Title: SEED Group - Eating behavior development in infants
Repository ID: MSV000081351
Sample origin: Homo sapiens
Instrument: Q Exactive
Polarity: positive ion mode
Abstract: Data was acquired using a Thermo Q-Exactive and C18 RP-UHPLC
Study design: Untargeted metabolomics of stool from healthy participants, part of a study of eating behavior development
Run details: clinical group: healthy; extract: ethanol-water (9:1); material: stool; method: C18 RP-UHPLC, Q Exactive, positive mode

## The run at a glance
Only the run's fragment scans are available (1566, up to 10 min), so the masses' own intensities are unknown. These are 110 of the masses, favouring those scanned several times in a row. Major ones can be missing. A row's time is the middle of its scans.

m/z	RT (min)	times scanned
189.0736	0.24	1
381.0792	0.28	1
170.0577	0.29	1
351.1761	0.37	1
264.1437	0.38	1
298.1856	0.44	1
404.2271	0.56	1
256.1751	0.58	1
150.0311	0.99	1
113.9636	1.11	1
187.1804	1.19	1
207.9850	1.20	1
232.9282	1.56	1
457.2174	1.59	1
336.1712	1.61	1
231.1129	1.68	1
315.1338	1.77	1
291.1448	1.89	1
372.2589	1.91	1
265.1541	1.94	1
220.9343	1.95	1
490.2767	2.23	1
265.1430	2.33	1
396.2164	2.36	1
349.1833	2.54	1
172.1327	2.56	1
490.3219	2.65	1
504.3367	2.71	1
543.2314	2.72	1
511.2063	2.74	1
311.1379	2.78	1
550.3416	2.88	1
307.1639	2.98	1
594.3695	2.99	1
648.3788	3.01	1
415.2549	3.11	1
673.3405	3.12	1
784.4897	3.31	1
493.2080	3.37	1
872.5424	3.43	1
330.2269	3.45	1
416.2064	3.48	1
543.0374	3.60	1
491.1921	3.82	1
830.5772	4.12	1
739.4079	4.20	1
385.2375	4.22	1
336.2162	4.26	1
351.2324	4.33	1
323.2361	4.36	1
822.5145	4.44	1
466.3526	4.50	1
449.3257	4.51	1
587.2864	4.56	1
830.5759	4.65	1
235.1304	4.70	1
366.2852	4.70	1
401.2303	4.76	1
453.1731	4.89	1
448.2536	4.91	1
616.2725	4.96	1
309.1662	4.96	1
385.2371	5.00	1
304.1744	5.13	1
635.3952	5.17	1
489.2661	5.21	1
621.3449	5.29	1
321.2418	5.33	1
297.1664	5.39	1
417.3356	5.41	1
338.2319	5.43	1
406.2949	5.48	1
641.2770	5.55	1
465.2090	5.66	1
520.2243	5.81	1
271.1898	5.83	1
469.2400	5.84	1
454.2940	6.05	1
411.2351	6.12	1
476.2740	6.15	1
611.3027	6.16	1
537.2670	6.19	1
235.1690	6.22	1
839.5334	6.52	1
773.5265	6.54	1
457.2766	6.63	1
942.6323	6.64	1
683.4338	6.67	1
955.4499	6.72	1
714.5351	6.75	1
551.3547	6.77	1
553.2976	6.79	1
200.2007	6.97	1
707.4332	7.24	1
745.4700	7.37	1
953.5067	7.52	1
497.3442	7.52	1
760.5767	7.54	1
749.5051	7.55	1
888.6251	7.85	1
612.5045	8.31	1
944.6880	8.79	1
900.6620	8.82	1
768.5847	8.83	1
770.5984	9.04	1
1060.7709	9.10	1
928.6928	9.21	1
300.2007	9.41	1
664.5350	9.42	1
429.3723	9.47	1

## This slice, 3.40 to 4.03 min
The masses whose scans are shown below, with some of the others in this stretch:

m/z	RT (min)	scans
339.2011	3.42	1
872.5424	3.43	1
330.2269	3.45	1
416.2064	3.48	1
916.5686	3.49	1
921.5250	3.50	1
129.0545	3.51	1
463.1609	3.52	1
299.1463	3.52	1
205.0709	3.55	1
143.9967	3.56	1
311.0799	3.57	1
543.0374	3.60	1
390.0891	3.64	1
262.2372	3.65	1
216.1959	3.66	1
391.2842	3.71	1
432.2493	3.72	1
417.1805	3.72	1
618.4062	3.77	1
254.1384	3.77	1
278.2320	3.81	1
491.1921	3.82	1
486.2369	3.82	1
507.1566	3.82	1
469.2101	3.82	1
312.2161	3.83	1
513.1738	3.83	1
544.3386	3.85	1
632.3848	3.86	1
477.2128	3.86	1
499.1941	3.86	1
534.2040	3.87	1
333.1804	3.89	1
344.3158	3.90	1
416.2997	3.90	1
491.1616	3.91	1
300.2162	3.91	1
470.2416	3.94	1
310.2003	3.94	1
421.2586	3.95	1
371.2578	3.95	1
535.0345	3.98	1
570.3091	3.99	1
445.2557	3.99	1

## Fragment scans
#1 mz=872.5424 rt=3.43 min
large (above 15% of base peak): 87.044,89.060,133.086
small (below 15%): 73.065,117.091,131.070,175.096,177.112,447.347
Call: Likely OCCOCCOCCOCCOCCOCCOCCOCCOCCOCCOCCOCCOCCOCCOCCOCCOCCOCCOCCO (C38H78O20, [M+NH4]+). (p = 0.73). Class: Organooxygen compounds.
Structure candidates for C38H78O20 [M+NH4]+, most likely first:
OCCOCCOCCOCCOCCOCCOCCOCCOCCOCCOCCOCCOCCOCCOCCOCCOCCOCCOCCO: 0.73
other: 0.27
Peaks:
87.044 C4H7O2+
89.060 C4H9O2+ (*CCOCCO)
131.070 C6H11O3+
177.112 C8H17O4+ (*CCOCCOCCOCCO)

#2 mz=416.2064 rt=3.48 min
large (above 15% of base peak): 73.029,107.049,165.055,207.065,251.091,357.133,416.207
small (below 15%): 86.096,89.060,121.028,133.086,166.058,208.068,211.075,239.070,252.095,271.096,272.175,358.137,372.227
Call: Ion formula probably C23H30NO6+. (p = 0.55).
Peaks:
73.029 C3H5O2+
107.049 C7H7O+
121.028 C7H5O2+
165.055 C9H9O3+
207.065 C11H11O4+
211.075 C14H11O2+
239.070 C15H11O3+
251.091 C13H15O5+
271.096 C16H15O4+
357.133 C20H21O6+ loss of C3H9N
416.207 C23H30NO6+ (precursor)

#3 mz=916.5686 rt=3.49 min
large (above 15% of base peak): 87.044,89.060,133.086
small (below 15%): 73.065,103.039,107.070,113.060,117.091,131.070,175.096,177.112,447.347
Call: Likely OCCOCCOCCOCCOCCOCCOCCOCCOCCOCCOCCOCCOCCOCCOCCOCCOCCOCCOCCOCCO (C40H82O21, [M+NH4]+). (p = 0.77). Class: Organooxygen compounds.
Structure candidates for C40H82O21 [M+NH4]+, most likely first:
OCCOCCOCCOCCOCCOCCOCCOCCOCCOCCOCCOCCOCCOCCOCCOCCOCCOCCOCCOCCO: 0.77
other: 0.23
Peaks:
87.044 C4H7O2+
89.060 C4H9O2+ (*CCOCCO)
131.070 C6H11O3+
177.112 C8H17O4+ (*CCOCCOCCOCCO)

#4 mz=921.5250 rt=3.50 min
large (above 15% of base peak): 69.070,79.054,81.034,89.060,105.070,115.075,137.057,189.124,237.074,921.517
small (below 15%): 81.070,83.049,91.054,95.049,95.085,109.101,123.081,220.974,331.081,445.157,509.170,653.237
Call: Comes out with scan 3, and the two masses fit one molecule, C40H82O21, as [M+NH4]+ there and [M+Na]+ here. Without that clue: Fragments with one fitting formula: 123.081 C8H11O+, 115.075 C6H11O2+, 109.101 C8H13+, 105.070 C8H9+, 95.085 C7H11+, 95.049 C6H7O+, 91.054 C7H7+, 89.060 C4H9O2+, 83.049 C5H7O+, 81.070 C6H9+, 81.034 C5H5O+, 79.054 C6H7+, 69.070 C5H9+. Possible markers: 91.054 (benzyl or tropylium), 89.060 (polyethylene glycol unit).

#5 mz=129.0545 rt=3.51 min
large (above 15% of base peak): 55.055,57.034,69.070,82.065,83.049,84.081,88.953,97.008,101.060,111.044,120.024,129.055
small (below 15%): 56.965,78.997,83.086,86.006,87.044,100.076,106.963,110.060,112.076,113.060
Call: Losses from the precursor: H2O to 111.044, CO to 101.060, CH2O2 to 83.049, C2H2O3 to 55.055. Fragments with one fitting formula: 113.060 C6H9O2+, 111.044 C6H7O2+, 101.060 C5H9O2+, 87.044 C4H7O2+, 83.049 C5H7O+, 69.070 C5H9+, 57.034 C3H5O+, 55.055 C4H7+.

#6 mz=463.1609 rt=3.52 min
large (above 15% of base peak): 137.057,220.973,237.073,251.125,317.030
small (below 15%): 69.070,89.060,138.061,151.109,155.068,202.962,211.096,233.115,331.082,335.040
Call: Fragments with one fitting formula: 69.070 C5H9+. Candidate ion formulas, none certain: C18H32NaO10S+ 0.11.

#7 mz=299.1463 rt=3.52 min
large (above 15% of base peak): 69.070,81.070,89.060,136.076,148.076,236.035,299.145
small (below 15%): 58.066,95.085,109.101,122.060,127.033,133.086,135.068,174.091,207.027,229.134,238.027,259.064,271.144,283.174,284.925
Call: Fragments with one fitting formula: 136.076 C8H10NO+, 122.060 C7H8NO+, 109.101 C8H13+, 95.085 C7H11+, 89.060 C4H9O2+, 81.070 C6H9+, 69.070 C5H9+, 58.066 C3H8N+. Possible markers: 136.076 (tyrosine immonium), 89.060 (polyethylene glycol unit).

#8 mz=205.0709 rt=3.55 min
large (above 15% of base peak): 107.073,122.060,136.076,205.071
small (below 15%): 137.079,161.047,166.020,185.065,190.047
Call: Fragments with one fitting formula: 136.076 C8H10NO+, 122.060 C7H8NO+. Possible markers: 136.076 (tyrosine immonium).

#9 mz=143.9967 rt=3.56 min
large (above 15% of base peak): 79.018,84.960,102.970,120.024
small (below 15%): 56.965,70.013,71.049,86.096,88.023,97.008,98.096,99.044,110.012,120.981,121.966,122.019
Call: Likely inorganic or metal-containing ion. This scan alone may not settle the call. (p = 0.78)

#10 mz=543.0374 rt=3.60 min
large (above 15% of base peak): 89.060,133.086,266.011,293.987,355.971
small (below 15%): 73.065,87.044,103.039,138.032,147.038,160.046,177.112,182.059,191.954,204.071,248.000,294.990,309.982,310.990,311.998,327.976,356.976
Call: Likely inorganic or metal-containing ion. (p = 0.80)

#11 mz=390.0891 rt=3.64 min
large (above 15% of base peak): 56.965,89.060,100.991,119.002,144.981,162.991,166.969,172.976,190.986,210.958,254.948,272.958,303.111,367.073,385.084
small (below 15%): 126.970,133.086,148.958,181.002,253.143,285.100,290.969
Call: Probably not a sample metabolite as such: calcium adduct ion, CaC14H24NO7S+. (p = 0.52)

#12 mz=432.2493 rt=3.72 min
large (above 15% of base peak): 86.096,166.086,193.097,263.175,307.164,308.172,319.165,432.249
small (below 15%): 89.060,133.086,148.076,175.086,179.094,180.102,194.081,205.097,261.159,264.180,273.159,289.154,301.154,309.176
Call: Candidate ion formulas, none certain: C23H34N3O5+ 0.82. Top candidate: [M+H]+ of C23H33N3O5. If C23H34N3O5+: peaks explained: 319.165 C17H23N2O4+, 307.164 C16H23N2O4+, 301.154 C17H21N2O3+, 289.154 C16H21N2O3+, 273.159 C16H21N2O2+, 263.175 C15H23N2O2+, 261.159 C15H21N2O2+, 205.097 C11H13N2O2+, 193.097 C10H13N2O2+, 180.102 C10H14NO2+, 166.086 C9H12NO2+, 148.076 C9H10NO+, 86.096 C5H12N+.

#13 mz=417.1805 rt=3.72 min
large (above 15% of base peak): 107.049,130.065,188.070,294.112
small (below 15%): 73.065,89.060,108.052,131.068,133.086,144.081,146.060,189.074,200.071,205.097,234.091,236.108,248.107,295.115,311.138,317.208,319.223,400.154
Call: C25H25N2O4+; most likely C25H24N2O4 as [M+H]+. No structure assigned. (p = 0.99).
Peaks:
107.049 C7H7O+
130.065 C9H8N+
146.060 C9H8NO+
188.070 C11H10NO2+
205.097 C11H13N2O2+
234.091 C16H12NO+
294.112 C18H16NO3+
311.138 C18H19N2O3+
400.154 C25H22NO4+ loss of NH3

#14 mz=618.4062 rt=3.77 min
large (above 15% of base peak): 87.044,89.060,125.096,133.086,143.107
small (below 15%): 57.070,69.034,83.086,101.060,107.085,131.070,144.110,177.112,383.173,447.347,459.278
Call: [M+NH4]+ of C28H56O13; best candidate, uncertain: CCCCCC(=O)OCCOCCOCCOCCOCCOCCOCCOCCOCCOCCOCCO. (p = 0.70).
Structure candidates for C28H56O13 [M+NH4]+, most likely first:
CCCCCC(=O)OCCOCCOCCOCCOCCOCCOCCOCCOCCOCCOCCO: 0.70
CCC(C)(C)C(=O)OCCOCCOCCOCCOCCOCCOCCOCCOCCOCCOCCO: 0.03
other: 0.27
Peaks:
87.044 C4H7O2+
89.060 C4H9O2+
125.096 C8H13O+
143.107 C8H15O2+
177.112 C8H17O4+

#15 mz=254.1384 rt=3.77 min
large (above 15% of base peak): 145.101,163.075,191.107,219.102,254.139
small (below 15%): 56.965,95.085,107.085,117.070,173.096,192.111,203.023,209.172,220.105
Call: [M+NH4]+ of C13H16O4: Ibuprofen carboxy acid, CC(Cc1ccc(C(C)C(=O)O)cc1)C(=O)O. (p = 0.92). Class: Phenylpropanoic acids.
Structure candidates for C13H16O4 [M+NH4]+, most likely first:
Ibuprofen carboxy acid, CC(Cc1ccc(C(C)C(=O)O)cc1)C(=O)O: 0.92
other: 0.08
Peaks:
145.101 C11H13+
163.075 C10H11O2+ loss of C3H9NO2
173.096 C12H13O+
191.107 C12H15O2+ loss of CH5NO2
219.102 C13H15O3+ loss of H2O + NH3
254.139 C13H20NO4+ (precursor)

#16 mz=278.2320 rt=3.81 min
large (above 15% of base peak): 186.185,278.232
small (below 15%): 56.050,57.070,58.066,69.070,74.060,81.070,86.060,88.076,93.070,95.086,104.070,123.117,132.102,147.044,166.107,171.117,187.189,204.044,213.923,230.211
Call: C14H32NO4+; most likely C14H31NO4 as [M+H]+. No structure assigned. (p = 0.88). Class: Organonitrogen compounds.
Structure candidates for C14H31NO4 [M+H]+, most likely first:
CCCCCCCC[N+]([O-])(CCO)CCOCCO (in silico): 0.18
3-[2,3-dihydroxypropyl(octyl)amino]propane-1,2-diol, CCCCCCCCN(CC(O)CO)CC(O)CO: 0.04
other: 0.78
Peaks:
56.050 C3H6N+
57.070 C4H9+
58.066 C3H8N+
69.070 C5H9+
74.060 C3H8NO+
81.070 C6H9+
86.060 C4H8NO+
88.076 C4H10NO+
93.070 C7H9+
95.086 C7H11+
104.070 C4H10NO2+
123.117 C9H15+
132.102 C6H14NO2+
166.107 C6H16NO4+
186.185 C11H24NO+ loss of C3H8O3
230.211 C13H28NO2+ loss of CH4O2
278.232 C14H32NO4+ (precursor)

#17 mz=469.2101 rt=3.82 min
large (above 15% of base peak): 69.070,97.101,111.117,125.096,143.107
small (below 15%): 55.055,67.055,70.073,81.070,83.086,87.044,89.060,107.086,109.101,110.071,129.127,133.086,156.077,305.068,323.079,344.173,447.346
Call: Ion formula probably C20H37O10S+. This ion alone may not settle the call. (p = 0.76).
Peaks:
55.055 C4H7+
69.070 C5H9+
83.086 C6H11+
89.060 C4H9O2+
97.101 C7H13+
107.086 C8H11+
111.117 C8H15+
125.096 C8H13O+
129.127 C8H17O+
143.107 C8H15O2+
323.079 C12H19O8S+

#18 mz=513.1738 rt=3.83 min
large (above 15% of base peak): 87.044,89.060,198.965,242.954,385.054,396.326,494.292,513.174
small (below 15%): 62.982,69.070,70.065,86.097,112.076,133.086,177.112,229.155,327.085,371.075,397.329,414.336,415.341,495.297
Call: Fragments with one fitting formula: 112.076 C6H10NO+, 89.060 C4H9O2+, 87.044 C4H7O2+, 86.097 C5H12N+, 70.065 C4H8N+, 69.070 C5H9+. Possible markers: 89.060 (polyethylene glycol unit).

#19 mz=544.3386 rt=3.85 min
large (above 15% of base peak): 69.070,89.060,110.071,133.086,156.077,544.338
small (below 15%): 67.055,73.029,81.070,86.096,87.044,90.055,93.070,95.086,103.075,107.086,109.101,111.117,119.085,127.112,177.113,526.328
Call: C30H46N3O6+; most likely C30H45N3O6 as [M+H]+. No structure assigned. (p = 0.88). Class: Steroids and steroid derivatives.
Structure candidates for C30H45N3O6 [M+H]+, most likely first:
CC(CCC(=O)NC(Cc1cnc[nH]1)C(=O)O)C1CCC2C3C(=O)C(O)C4CC(O)CCC4(C)C3CCC12C (in silico): 0.15
CC(CCC(=O)NC(Cc1cnc[nH]1)C(=O)O)C1CCC2C3C(=O)CC4C(O)C(O)CCC4(C)C3CCC12C (in silico): 0.05
other: 0.80
Peaks:
69.070 C5H9+
73.029 C3H5O2+
87.044 C4H7O2+
90.055 C3H8NO2+
109.101 C8H13+
110.071 C5H8N3+
111.117 C8H15+
156.077 C6H10N3O2+
526.328 C30H44N3O5+ loss of H2O
544.338 C30H46N3O6+ (precursor)

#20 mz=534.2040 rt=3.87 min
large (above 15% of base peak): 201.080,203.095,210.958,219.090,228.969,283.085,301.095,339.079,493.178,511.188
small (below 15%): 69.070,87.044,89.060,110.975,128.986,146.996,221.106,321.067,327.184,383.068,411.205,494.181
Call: Fragments with one fitting formula: 89.060 C4H9O2+, 87.044 C4H7O2+, 69.070 C5H9+.

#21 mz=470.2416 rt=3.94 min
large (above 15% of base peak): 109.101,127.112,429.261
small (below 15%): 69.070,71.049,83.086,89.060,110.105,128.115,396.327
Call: Fragments with one fitting formula: 127.112 C8H15O+, 109.101 C8H13+, 69.070 C5H9+. Candidate ion formulas, none certain: C20H42NO7P2+ 0.20.

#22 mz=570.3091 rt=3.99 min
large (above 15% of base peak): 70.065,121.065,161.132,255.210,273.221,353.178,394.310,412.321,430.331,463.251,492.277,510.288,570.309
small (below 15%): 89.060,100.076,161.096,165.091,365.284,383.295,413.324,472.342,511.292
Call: C29H48NO8S+; most likely C29H47NO8S as [M+H]+. No structure assigned. (p = 0.93). Class: Steroids and steroid derivatives.
Peaks:
70.065 C4H8N+
100.076 C5H10NO+
121.065 C8H9O+
161.096 C11H13O+
161.132 C12H17+
165.091 C10H13O2+
255.210 C19H27+
273.221 C19H29O+
353.178 C19H29O4S+
365.284 C26H37O+
383.295 C26H39O2+
394.310 C27H40NO+
412.321 C27H42NO2+
430.331 C27H44NO3+
463.251 C26H39O5S+
472.342 C29H46NO4+ loss of H2O4S
492.277 C27H42NO5S+ loss of C2H6O3
510.288 C27H44NO6S+ loss of C2H4O2
570.309 C29H48NO8S+ (precursor)

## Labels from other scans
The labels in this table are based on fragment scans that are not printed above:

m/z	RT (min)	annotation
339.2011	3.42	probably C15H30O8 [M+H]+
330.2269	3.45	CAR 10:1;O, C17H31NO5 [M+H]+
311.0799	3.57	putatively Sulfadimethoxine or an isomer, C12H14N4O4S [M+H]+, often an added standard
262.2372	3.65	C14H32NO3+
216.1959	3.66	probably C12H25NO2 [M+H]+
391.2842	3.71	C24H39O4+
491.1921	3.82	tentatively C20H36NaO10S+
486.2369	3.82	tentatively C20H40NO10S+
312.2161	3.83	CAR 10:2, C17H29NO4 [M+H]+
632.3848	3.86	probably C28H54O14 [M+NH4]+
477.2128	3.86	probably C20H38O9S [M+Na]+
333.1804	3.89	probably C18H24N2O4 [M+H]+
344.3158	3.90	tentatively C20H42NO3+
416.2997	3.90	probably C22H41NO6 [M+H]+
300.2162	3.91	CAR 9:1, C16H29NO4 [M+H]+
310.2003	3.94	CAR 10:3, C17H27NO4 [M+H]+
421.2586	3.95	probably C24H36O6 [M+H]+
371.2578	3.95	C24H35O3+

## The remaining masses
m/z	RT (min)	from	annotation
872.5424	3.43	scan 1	likely OCCOCCOCCOCCOCCOCCOCCOCCOCCOCCOCCOCCOCCOCCOCCOCCOCCOCCOCCO, C38H78O20 [M+NH4]+, usually a lab contaminant
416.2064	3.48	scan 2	tentatively C23H30NO6+
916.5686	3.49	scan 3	likely OCCOCCOCCOCCOCCOCCOCCOCCOCCOCCOCCOCCOCCOCCOCCOCCOCCOCCOCCOCCO, C40H82O21 [M+NH4]+, usually a lab contaminant
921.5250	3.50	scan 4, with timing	probably [M+Na]+ of the molecule that gives 916.5686 (C40H82O21), usually a lab contaminant
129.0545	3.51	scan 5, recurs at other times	unassigned (perhaps background, or a peak's tail)
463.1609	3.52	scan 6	unassigned
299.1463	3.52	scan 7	unassigned
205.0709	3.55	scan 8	unassigned
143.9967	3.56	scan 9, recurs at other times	probably an inorganic or metal-containing ion (perhaps background, or a peak's tail)
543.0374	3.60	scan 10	probably an inorganic or metal-containing ion
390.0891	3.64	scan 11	probably a calcium adduct ion
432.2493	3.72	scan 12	unassigned
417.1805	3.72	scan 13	probably C25H24N2O4 [M+H]+
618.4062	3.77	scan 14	tentatively CCCCCC(=O)OCCOCCOCCOCCOCCOCCOCCOCCOCCOCCOCCO, C28H56O13 [M+NH4]+, usually a lab contaminant
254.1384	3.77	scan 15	Ibuprofen carboxy acid, C13H16O4 [M+NH4]+
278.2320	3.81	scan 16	probably C14H31NO4 [M+H]+
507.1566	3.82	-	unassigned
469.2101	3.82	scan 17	tentatively C20H37O10S+
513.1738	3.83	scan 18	unassigned
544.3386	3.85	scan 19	probably C30H45N3O6 [M+H]+
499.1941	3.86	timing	probably [M+2Na-H]+ of the molecule that gives 477.2128 (C20H38O9S)
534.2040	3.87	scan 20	unassigned
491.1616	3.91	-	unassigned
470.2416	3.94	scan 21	unassigned
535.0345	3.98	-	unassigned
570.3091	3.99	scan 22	probably C29H47NO8S [M+H]+
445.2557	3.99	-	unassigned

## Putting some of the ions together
- At 3.49 min, 2 masses probably come from one molecule, likely OCCOCCOCCOCCOCCOCCOCCOCCOCCOCCOCCOCCOCCOCCOCCOCCOCCOCCOCCOCCO (C40H82O21), usually a lab contaminant: 916.5686 [M+NH4]+ and 921.5250 [M+Na]+.
- At 3.86 min, 2 masses probably come from one molecule, C20H38O9S: 477.2128 [M+Na]+ and 499.1941 [M+2Na-H]+.